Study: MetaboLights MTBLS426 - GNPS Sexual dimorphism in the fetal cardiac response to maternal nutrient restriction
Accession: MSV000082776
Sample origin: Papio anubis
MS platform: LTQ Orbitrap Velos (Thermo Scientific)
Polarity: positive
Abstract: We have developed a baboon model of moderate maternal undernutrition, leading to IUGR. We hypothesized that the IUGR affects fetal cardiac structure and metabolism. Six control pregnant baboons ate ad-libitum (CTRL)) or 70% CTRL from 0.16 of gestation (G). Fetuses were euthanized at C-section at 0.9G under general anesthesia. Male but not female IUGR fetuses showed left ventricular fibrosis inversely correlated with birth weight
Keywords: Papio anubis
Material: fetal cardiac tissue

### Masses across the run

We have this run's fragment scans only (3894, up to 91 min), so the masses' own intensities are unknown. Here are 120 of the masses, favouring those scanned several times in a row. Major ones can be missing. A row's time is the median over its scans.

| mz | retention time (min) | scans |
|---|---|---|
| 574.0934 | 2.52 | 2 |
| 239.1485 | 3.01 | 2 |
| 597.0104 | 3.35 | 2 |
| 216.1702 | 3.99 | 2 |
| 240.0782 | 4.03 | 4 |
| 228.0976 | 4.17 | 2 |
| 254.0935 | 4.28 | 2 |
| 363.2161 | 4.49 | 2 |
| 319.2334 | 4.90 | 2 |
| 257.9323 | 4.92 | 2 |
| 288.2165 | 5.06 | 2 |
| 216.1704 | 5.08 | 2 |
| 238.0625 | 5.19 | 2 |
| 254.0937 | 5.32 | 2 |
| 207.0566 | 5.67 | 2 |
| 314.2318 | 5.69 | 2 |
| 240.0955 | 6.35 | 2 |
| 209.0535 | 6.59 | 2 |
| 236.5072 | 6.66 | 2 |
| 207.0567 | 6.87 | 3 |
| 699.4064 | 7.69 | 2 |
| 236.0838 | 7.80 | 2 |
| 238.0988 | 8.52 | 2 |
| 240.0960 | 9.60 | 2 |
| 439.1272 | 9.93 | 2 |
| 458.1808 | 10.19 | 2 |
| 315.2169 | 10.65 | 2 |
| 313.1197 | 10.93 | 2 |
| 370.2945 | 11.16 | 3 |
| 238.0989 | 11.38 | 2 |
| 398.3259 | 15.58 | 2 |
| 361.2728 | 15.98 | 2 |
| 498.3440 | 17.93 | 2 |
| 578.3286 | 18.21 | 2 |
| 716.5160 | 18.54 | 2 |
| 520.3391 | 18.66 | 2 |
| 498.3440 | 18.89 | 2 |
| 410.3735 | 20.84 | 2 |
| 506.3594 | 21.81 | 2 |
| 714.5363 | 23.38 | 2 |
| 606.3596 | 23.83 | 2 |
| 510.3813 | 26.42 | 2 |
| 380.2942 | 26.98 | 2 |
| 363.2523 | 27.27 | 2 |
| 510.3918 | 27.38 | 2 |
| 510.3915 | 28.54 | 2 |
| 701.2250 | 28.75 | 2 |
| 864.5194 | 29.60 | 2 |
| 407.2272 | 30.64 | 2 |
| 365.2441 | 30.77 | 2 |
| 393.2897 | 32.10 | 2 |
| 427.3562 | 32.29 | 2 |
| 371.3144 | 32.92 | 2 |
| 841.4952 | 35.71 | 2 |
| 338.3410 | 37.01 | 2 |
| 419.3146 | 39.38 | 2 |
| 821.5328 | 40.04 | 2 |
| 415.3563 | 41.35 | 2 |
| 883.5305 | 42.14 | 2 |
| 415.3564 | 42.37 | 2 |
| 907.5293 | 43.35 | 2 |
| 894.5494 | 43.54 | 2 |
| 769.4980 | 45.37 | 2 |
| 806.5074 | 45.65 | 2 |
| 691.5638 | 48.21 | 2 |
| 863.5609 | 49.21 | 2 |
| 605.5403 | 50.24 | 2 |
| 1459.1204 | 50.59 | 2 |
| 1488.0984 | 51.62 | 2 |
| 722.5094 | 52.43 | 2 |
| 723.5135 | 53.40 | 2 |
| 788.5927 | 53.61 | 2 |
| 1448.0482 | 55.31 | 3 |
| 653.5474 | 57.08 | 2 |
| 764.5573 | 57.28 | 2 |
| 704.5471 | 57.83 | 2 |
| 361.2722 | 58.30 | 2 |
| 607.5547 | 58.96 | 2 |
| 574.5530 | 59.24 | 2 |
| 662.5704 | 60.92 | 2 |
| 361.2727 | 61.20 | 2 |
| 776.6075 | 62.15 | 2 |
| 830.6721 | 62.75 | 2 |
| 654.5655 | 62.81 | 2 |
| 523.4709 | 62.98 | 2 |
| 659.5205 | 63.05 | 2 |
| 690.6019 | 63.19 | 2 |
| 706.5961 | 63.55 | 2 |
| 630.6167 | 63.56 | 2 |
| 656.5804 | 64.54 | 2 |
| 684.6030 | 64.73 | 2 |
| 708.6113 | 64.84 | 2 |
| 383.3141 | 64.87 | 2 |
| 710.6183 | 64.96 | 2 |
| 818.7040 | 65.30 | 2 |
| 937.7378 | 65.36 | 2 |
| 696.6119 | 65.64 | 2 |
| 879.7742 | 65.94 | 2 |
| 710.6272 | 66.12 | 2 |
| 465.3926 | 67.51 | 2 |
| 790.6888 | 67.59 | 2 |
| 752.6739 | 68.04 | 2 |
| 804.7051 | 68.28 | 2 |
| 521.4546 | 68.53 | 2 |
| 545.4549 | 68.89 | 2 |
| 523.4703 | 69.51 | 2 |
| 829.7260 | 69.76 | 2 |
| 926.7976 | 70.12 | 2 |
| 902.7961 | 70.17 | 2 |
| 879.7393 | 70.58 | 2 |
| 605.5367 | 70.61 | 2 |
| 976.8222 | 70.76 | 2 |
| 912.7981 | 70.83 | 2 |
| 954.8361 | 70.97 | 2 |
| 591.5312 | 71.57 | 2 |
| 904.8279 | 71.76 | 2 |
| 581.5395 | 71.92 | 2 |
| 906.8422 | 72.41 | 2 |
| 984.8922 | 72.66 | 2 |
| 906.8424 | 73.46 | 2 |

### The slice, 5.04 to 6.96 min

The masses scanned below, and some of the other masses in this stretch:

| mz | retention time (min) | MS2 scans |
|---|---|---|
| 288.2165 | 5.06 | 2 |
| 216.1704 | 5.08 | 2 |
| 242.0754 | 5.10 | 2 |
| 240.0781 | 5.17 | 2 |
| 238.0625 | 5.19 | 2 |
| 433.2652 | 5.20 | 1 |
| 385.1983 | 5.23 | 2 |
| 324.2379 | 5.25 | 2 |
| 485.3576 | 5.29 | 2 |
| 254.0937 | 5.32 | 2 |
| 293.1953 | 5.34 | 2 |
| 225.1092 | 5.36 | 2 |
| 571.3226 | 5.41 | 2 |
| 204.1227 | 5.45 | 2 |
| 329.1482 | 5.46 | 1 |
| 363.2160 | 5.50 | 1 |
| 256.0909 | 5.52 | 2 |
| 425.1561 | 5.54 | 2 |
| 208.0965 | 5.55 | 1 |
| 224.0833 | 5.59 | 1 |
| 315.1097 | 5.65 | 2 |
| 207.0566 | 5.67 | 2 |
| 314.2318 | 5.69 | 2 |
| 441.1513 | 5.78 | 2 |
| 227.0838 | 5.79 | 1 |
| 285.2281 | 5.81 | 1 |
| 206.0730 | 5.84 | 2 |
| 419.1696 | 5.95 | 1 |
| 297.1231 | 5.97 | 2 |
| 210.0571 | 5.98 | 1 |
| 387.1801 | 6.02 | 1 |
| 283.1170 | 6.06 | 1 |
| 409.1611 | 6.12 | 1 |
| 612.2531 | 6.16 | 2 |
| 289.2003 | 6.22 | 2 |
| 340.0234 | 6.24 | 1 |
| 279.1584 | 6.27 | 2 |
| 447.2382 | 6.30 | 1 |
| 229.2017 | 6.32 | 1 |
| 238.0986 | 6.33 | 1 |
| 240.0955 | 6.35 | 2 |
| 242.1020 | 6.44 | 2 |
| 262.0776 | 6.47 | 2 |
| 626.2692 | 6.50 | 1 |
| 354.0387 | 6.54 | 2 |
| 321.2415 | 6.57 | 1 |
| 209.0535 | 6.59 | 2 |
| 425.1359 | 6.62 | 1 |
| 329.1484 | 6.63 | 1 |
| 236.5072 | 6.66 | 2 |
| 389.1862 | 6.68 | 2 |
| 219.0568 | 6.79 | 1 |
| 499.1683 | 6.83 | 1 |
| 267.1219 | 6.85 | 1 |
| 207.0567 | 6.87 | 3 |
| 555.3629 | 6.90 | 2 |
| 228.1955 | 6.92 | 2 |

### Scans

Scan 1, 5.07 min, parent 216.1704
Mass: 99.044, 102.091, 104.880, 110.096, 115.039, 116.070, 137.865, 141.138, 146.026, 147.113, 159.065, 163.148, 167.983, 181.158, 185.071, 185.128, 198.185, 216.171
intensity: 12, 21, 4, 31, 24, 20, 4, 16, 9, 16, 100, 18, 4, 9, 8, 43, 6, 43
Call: Ion formula probably C10H22N3O2+. This spectrum alone may not be enough to confirm it.
Peak formulas, by exact mass:
  99.044: C5H7O2+ (C5H15N3 lost)
  102.091: C5H12NO+ (C5H10N2O lost)
  110.096: C7H12N+ (C3H10N2O2 lost)
  116.070: C5H10NO2+ (C5H12N2 lost)
  141.138: C8H17N2+ (C2H5NO2 lost)
  147.113: C6H15N2O2+ (C4H7N lost)
  185.128: C9H17N2O2+ (CH5N lost)
  216.171: C10H22N3O2+ (precursor)

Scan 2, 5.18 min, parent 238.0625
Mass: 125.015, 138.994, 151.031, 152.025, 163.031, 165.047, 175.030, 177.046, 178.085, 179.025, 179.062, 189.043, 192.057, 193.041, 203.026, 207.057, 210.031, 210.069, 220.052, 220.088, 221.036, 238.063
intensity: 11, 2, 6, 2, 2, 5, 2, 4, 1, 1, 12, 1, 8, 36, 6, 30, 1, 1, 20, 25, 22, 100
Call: Ion formula C12H13ClNO2+; adduct and structure open.
Peak formulas, by exact mass:
  125.015: C7H6Cl+ (C5H7NO2 lost)
  138.994: C7H4ClO+ (C5H9NO lost)
  151.031: C9H8Cl+ (C3H5NO2 lost)
  152.025: C8H7ClN+ (C4H6O2 lost)
  163.031: C10H8Cl+ (C2H5NO2 lost)
  165.047: C10H10Cl+ (C2H3NO2 lost)
  175.030: C11H8Cl+ (CH5NO2 lost)
  177.046: C11H10Cl+ (CH3NO2 lost)
  179.062: C11H12Cl+ (CHNO2 lost)
  192.057: C11H11ClN+ (CH2O2 lost)
  193.041: C11H10ClO+ (CH3NO lost)
  203.026: C12H8ClO+ (H2O + NH3 lost)
  220.052: C12H11ClNO+ (H2O lost)
  221.036: C12H10ClO2+ (NH3 lost)
  238.063: C12H13ClNO2+ (precursor)

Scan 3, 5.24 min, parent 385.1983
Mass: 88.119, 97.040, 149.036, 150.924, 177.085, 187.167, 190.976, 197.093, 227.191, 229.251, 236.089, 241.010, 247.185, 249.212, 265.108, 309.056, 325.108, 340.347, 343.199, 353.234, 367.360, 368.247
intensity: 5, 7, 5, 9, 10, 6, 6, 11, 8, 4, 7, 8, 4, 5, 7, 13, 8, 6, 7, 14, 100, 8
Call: Ion formula probably C21H30NaO5+. Another ion of the same compound would help confirm this. Much of the strong signal is not assigned to this ion.

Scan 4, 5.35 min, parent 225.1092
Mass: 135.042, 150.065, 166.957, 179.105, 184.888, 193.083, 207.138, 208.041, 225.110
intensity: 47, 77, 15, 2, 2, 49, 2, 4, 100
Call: Precursor loses CH4O to 193.083. Formula candidates: C10H18NaO4+, score 0.10. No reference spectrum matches.

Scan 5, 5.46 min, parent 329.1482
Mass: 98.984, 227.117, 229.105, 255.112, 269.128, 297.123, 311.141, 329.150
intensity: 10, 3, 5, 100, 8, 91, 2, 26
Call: Ion C18H21N2O4+, likely [M+H]+ of C18H20N2O4; structure open.
Peak formulas, by exact mass:
  255.112: C15H15N2O2+ (C3H6O2 lost)
  269.128: C16H17N2O2+ (C2H4O2 lost)
  297.123: C17H17N2O3+ (CH4O lost)
  329.150: C18H21N2O4+ (precursor)
Structure candidates for C18H20N2O4 [M+H]+, most likely first:
  C=CC1=C(C)C(=O)NC1=Cc1[nH]c(C=O)c(CCC(=O)OC)c1C (0.04)
  CCC1=C2CCc3c([nH]c(C=O)c3CCC(=O)OC)C=C2NC1=O (0.04)
  C=CC1=C(C)C(=Cc2[nH]c(C=O)c(CCC(=O)OC)c2C)NC1=O (0.04)
  not listed (0.88)

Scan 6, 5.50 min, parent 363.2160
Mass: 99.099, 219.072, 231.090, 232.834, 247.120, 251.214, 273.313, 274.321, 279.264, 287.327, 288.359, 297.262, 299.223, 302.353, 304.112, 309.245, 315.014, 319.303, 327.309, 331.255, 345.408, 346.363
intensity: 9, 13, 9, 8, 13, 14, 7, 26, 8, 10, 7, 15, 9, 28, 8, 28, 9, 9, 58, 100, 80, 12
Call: Ion formula probably C21H31O5+. A better scan would help confirm this. Much of the strong signal is not assigned to this ion.

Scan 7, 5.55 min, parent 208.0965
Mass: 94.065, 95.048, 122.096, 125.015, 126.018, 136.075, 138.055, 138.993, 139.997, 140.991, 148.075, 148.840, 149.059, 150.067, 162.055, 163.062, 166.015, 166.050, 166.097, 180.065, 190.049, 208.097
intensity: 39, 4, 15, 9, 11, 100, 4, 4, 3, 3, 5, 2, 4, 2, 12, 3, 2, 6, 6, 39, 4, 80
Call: Tentatively ethyl 4-acetamidobenzoate, CCOC(=O)c1ccc(NC(C)=O)cc1 (C11H13NO3, [M+H]+). Likely class: Benzene and substituted derivatives.
Peak formulas, by exact mass:
  94.065: C6H8N+ (C5H6O3 lost)
  122.096: C8H12N+ (C3H2O3 lost)
  126.018: C5H4NO3+ (C6H10 lost)
  136.075: C8H10NO+ (C3H4O2 lost)
  148.075: C9H10NO+ (C2H4O2 lost)
  149.059: C9H9O2+ (C2H5NO lost)
  162.055: C9H8NO2+ (C2H6O lost)
  166.050: C8H8NO3+ (C3H6 lost)
  180.065: C9H10NO3+ (C2H4 lost)
  208.097: C11H14NO3+ (precursor)
Structure candidates for C11H13NO3 [M+H]+, most likely first:
  ethyl 4-acetamidobenzoate, CCOC(=O)c1ccc(NC(C)=O)cc1 (0.67)
  not listed (0.33)

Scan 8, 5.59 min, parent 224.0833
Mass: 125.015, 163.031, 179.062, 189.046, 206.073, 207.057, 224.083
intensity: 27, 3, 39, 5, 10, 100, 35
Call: Ion formula C12H15ClNO+; adduct and structure open. Likely class: Benzene and substituted derivatives.
Peak formulas, by exact mass:
  125.015: C7H6Cl+ (C5H9NO lost)
  179.062: C11H12Cl+ (CH3NO lost)
  189.046: C12H10Cl+ (H2O + NH3 lost)
  206.073: C12H13ClN+ (H2O lost)
  207.057: C12H12ClO+ (NH3 lost)
  224.083: C12H15ClNO+ (precursor)

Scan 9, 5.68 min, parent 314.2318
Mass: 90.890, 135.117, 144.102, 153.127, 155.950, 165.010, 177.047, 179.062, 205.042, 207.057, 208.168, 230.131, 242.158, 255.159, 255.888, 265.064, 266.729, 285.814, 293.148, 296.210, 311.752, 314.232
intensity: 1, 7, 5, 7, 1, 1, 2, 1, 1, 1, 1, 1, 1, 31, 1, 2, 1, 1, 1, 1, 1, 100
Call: Ion formula C17H32NO4+; adduct and structure open. Likely class: Fatty Acyls.
Peak formulas, by exact mass:
  135.117: C10H15+ (C7H17NO4 lost)
  144.102: C7H14NO2+ (C10H18O2 lost)
  153.127: C10H17O+ (C7H15NO3 lost)
  255.159: C14H23O4+ (C3H9N lost)
  314.232: C17H32NO4+ (precursor)

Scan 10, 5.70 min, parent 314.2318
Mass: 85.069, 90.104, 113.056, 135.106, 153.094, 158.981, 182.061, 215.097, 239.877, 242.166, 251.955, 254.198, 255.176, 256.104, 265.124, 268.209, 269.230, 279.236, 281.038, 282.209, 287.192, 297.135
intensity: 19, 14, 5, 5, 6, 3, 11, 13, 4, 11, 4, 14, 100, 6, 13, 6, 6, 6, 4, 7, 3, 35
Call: Ion formula C17H32NO4+; adduct and structure open. A better scan would help confirm this. Much of the strong signal is not assigned to this ion.

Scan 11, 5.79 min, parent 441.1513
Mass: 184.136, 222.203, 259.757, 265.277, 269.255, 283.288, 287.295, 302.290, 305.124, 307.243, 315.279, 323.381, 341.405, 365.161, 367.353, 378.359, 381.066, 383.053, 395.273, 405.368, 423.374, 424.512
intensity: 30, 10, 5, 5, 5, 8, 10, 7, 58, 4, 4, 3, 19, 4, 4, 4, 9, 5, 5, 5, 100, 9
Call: Ion formula C22H26NaO8+; adduct and structure open. A better scan would help confirm this. Much of the strong signal is not assigned to this ion.

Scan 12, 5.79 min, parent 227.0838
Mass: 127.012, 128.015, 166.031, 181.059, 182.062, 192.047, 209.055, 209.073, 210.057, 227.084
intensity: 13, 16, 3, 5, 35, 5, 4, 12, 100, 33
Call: Likely iron adduct ion: FeC9H19N2O+.

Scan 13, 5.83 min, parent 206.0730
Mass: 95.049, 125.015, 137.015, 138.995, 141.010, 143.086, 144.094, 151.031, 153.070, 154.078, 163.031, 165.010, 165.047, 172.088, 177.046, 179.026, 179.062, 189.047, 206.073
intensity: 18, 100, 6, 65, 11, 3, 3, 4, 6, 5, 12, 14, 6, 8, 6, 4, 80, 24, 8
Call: Likely Norketamine, NC1(c2ccccc2Cl)CCCCC1=O (C12H14ClNO, [M+H-H2O]+). Likely class: Benzene and substituted derivatives.
Peak formulas, by exact mass:
  125.015: C7H6Cl+ chlorobenzyl
  137.015: C8H6Cl+ (C4H7N lost)
  151.031: C9H8Cl+ (C3H5N lost)
  163.031: C10H8Cl+ (C2H5N lost)
  165.047: C10H10Cl+ (C2H3N lost)
  177.046: C11H10Cl+ (CH3N lost)
  179.062: C11H12Cl+ (HCN lost)
  189.047: C12H10Cl+ (NH3 lost)
  206.073: C12H13ClN+ (precursor)
Structure candidates for C12H14ClNO [M+H-H2O]+, most likely first:
  Norketamine, NC1(c2ccccc2Cl)CCCCC1=O (0.84)
  not listed (0.16)

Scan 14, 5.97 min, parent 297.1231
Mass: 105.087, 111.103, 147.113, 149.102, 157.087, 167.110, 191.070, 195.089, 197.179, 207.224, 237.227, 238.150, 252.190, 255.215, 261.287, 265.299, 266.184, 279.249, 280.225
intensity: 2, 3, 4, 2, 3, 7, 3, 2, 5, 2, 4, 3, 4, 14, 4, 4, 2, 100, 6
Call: Ion formula probably C17H17N2O3+. A better scan would help confirm this. Much of the strong signal is not assigned to this ion.

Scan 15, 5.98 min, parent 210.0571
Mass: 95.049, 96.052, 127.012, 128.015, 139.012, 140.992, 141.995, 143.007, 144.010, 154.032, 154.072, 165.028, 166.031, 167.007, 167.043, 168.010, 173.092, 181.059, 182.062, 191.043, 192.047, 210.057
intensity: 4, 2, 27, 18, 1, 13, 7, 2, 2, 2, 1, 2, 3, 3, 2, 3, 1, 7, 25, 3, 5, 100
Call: Likely iron adduct ion: FeC9H16NO+.

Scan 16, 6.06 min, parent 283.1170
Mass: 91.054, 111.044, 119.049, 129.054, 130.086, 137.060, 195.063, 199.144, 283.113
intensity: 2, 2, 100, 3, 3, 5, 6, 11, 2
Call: Ion C14H19O6+, likely [M+H]+ of C14H18O6; structure open. Likely class: Benzene and substituted derivatives.
Peak formulas, by exact mass:
  119.049: C8H7O+ (C6H12O5 lost)
  137.060: C8H9O2+ (C6H10O4 lost)

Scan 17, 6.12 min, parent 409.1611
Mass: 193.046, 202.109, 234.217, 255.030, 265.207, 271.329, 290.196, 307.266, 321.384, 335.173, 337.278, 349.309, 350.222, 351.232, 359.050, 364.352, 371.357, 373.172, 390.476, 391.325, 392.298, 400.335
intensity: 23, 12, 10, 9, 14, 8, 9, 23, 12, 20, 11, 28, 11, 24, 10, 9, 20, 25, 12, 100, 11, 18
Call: Ion formula probably C22H26NaO6+. Much of the strong signal is not assigned to this ion.

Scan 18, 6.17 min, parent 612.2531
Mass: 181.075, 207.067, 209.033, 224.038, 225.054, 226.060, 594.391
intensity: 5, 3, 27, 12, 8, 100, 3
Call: Formula candidates: C27H44NNaO11P+, score 0.10. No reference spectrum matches.

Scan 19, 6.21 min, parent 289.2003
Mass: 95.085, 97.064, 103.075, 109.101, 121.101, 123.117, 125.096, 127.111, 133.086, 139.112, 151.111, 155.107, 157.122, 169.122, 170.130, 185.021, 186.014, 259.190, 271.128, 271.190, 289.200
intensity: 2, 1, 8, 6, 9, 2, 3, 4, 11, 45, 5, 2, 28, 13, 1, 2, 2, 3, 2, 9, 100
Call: Ion formula C15H29O5+; adduct and structure open.
Peak formulas, by exact mass:
  95.085: C7H11+ (C8H18O5 lost)
  103.075: C5H11O2+ (C10H18O3 lost)
  109.101: C8H13+ (C7H16O5 lost)
  121.101: C9H13+
  123.117: C9H15+ (C6H14O5 lost)
  125.096: C8H13O+ (C7H16O4 lost)
  127.111: C8H15O+ (C7H14O4 lost)
  133.086: C6H13O3+ (C9H16O2 lost)
  139.112: C9H15O+ (C6H14O4 lost)
  151.111: C10H15O+
  155.107: C9H15O2+ (C6H14O3 lost)
  157.122: C9H17O2+ (C6H12O3 lost)
  169.122: C10H17O2+ (C5H12O3 lost)
  259.190: C14H27O4+ (CH2O lost)
  271.190: C15H27O4+ (H2O lost)
  289.200: C15H29O5+ (precursor)

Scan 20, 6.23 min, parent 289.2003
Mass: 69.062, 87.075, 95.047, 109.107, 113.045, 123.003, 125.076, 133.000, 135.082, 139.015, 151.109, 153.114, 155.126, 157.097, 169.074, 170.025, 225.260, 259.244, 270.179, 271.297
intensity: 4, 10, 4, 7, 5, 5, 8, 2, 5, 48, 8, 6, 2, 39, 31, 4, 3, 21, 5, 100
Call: Ion formula C15H29O5+; adduct and structure open. A better scan would help confirm this. Much of the strong signal is not assigned to this ion.

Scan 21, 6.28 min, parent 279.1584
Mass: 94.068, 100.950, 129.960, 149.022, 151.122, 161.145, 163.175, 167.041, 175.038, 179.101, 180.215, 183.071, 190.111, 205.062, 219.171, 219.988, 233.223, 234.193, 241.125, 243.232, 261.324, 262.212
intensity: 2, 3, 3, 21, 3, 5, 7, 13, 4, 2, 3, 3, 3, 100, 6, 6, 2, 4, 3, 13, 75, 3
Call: Ion formula C16H23O4+; adduct and structure open. A better scan would help confirm this. Much of the strong signal is not assigned to this ion.

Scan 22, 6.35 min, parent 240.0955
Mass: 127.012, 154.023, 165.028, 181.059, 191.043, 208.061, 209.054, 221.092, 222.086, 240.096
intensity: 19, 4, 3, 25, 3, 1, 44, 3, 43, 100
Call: Ion formula probably C13H17ClNO+. What was isolated is the M+2 isotope of that ion.

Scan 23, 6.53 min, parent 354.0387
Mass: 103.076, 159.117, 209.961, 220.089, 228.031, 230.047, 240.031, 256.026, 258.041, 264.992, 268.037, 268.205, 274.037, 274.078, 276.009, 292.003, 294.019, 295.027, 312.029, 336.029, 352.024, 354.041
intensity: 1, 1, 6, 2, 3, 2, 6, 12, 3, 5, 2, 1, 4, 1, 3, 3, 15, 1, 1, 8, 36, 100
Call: Precursor loses H2O to 336.029, C2H4O2 to 294.019. Formula candidates: C12H17ClNO7S+, score 0.12; C15H14Cl2N3O3+, score 0.10. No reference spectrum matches.

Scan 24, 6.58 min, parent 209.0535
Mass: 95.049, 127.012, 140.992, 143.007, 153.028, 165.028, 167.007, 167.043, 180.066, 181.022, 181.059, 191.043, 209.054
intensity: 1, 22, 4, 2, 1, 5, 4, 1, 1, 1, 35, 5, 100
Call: Level 4: C9H12ClF2O+.
Peak formulas, by exact mass:
  127.012: C4H6ClF2+ (C5H6O lost)
  140.992: C4H4ClF2O+ (C5H8 lost)
  143.007: C4H6ClF2O+ (C5H6 lost)
  165.028: C7H8ClF2+ (C2H4O lost)
  167.007: C6H6ClF2O+ (C3H6 lost)
  181.059: C8H12ClF2+ (CO lost)
  191.043: C9H10ClF2+ (H2O lost)
  209.054: C9H12ClF2O+ (precursor)

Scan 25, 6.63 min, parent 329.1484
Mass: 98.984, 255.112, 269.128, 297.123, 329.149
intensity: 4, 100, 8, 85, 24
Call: Ion C18H21N2O4+, likely [M+H]+ of C18H20N2O4; structure open.
Peak formulas, by exact mass:
  255.112: C15H15N2O2+ (C3H6O2 lost)
  269.128: C16H17N2O2+ (C2H4O2 lost)
  297.123: C17H17N2O3+ (CH4O lost)
  329.149: C18H21N2O4+ (precursor)
Structure candidates for C18H20N2O4 [M+H]+, most likely first:
  C=CC1=C(C)C(=O)NC1=Cc1[nH]c(C=O)c(CCC(=O)OC)c1C (0.04)
  CCC1=C2CCc3c([nH]c(C=O)c3CCC(=O)OC)C=C2NC1=O (0.04)
  C=CC1=C(C)C(=Cc2[nH]c(C=O)c(CCC(=O)OC)c2C)NC1=O (0.04)
  not listed (0.88)

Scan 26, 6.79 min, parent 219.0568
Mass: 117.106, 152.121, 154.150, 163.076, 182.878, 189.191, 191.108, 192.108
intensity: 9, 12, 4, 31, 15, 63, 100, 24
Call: Ion formula C13H12ClO+; adduct and structure open. A better scan would help confirm this. Much of the strong signal is not assigned to this ion.

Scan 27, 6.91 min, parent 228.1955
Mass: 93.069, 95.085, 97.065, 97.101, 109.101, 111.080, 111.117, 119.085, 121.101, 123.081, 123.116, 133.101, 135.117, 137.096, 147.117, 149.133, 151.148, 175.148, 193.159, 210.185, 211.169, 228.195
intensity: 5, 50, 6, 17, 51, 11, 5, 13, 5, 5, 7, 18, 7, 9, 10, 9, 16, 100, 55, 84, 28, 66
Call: Ion formula C13H26NO2+; adduct and structure open. Likely class: Fatty Acyls.
Peak formulas, by exact mass:
  93.069: C7H9+
  95.085: C7H11+ (C6H15NO2 lost)
  97.065: C6H9O+ (C7H17NO lost)
  97.101: C7H13+ (C6H13NO2 lost)
  109.101: C8H13+ (C5H13NO2 lost)
  111.080: C7H11O+ (C6H15NO lost)
  111.117: C8H15+ (C5H11NO2 lost)
  119.085: C9H11+
  121.101: C9H13+
  123.081: C8H11O+
  123.116: C9H15+ (C4H11NO2 lost)
  133.101: C10H13+
  135.117: C10H15+
  147.117: C11H15+
  149.133: C11H17+
  151.148: C11H19+ (C2H7NO2 lost)
  175.148: C13H19+ (2 H2O + NH3 lost)
  193.159: C13H21O+ (H2O + NH3 lost)
  210.185: C13H24NO+ (H2O lost)
  211.169: C13H23O2+ (NH3 lost)
  228.195: C13H26NO2+ (precursor)

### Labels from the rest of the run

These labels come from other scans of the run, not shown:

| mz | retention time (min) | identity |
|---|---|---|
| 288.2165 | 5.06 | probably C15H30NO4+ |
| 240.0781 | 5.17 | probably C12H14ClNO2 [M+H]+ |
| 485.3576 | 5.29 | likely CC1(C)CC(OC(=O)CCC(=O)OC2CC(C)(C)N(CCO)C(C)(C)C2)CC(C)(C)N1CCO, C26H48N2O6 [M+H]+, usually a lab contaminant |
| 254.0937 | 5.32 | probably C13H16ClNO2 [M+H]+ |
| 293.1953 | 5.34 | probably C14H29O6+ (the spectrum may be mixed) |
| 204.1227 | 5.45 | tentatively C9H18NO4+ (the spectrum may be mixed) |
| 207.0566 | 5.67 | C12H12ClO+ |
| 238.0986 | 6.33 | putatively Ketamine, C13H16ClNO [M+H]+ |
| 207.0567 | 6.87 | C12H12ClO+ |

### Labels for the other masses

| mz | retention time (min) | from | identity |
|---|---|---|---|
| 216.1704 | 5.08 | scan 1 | tentatively C10H22N3O2+ |
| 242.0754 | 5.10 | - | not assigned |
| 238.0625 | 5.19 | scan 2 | C12H13ClNO2+ |
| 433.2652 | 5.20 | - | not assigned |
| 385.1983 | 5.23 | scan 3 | tentatively C21H30NaO5+ (the spectrum may be mixed) |
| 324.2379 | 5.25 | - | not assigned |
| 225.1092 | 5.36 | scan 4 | not assigned |
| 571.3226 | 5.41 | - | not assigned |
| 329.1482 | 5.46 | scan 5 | probably C18H20N2O4 [M+H]+ |
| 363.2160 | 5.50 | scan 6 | tentatively C21H31O5+ (the spectrum may be mixed) |
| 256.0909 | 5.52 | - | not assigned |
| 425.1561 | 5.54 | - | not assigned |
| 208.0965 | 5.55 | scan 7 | tentatively ethyl 4-acetamidobenzoate, C11H13NO3 [M+H]+ |
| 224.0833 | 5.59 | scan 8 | C12H15ClNO+ |
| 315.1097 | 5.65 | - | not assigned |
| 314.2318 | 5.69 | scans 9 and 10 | C17H32NO4+ |
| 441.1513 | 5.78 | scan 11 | probably C22H26NaO8+ (the spectrum may be mixed) |
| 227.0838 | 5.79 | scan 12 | probably an iron adduct ion |
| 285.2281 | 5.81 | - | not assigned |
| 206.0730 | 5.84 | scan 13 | likely Norketamine, C12H14ClNO [M+H-H2O]+ |
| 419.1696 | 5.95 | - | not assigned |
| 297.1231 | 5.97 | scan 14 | tentatively C17H17N2O3+ (the spectrum may be mixed) |
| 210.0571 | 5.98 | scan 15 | probably an iron adduct ion |
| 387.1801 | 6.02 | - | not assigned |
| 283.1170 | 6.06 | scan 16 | probably C14H18O6 [M+H]+ |
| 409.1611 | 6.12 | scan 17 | tentatively C22H26NaO6+ (the spectrum may be mixed) |
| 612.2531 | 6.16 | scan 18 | not assigned |
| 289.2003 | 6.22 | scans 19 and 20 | C15H29O5+ |
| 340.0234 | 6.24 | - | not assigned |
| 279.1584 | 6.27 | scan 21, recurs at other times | probably C16H23O4+ (the spectrum may be mixed) (perhaps background, or a peak's tail) |
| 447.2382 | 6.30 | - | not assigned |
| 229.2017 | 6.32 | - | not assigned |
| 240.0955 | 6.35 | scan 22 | perhaps an isotope peak of C13H17ClNO+ |
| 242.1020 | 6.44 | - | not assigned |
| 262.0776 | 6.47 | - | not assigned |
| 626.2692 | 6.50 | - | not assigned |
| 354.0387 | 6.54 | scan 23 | not assigned |
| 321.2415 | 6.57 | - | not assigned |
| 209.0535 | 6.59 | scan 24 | C9H12ClF2O+ |
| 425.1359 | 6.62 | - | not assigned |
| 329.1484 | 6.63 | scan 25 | probably C18H20N2O4 [M+H]+ |
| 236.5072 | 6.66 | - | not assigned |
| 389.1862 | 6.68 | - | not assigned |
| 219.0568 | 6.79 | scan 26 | probably C13H12ClO+ (the spectrum may be mixed) |
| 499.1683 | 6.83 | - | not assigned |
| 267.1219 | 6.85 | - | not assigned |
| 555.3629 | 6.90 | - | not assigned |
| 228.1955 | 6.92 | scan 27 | C13H26NO2+ |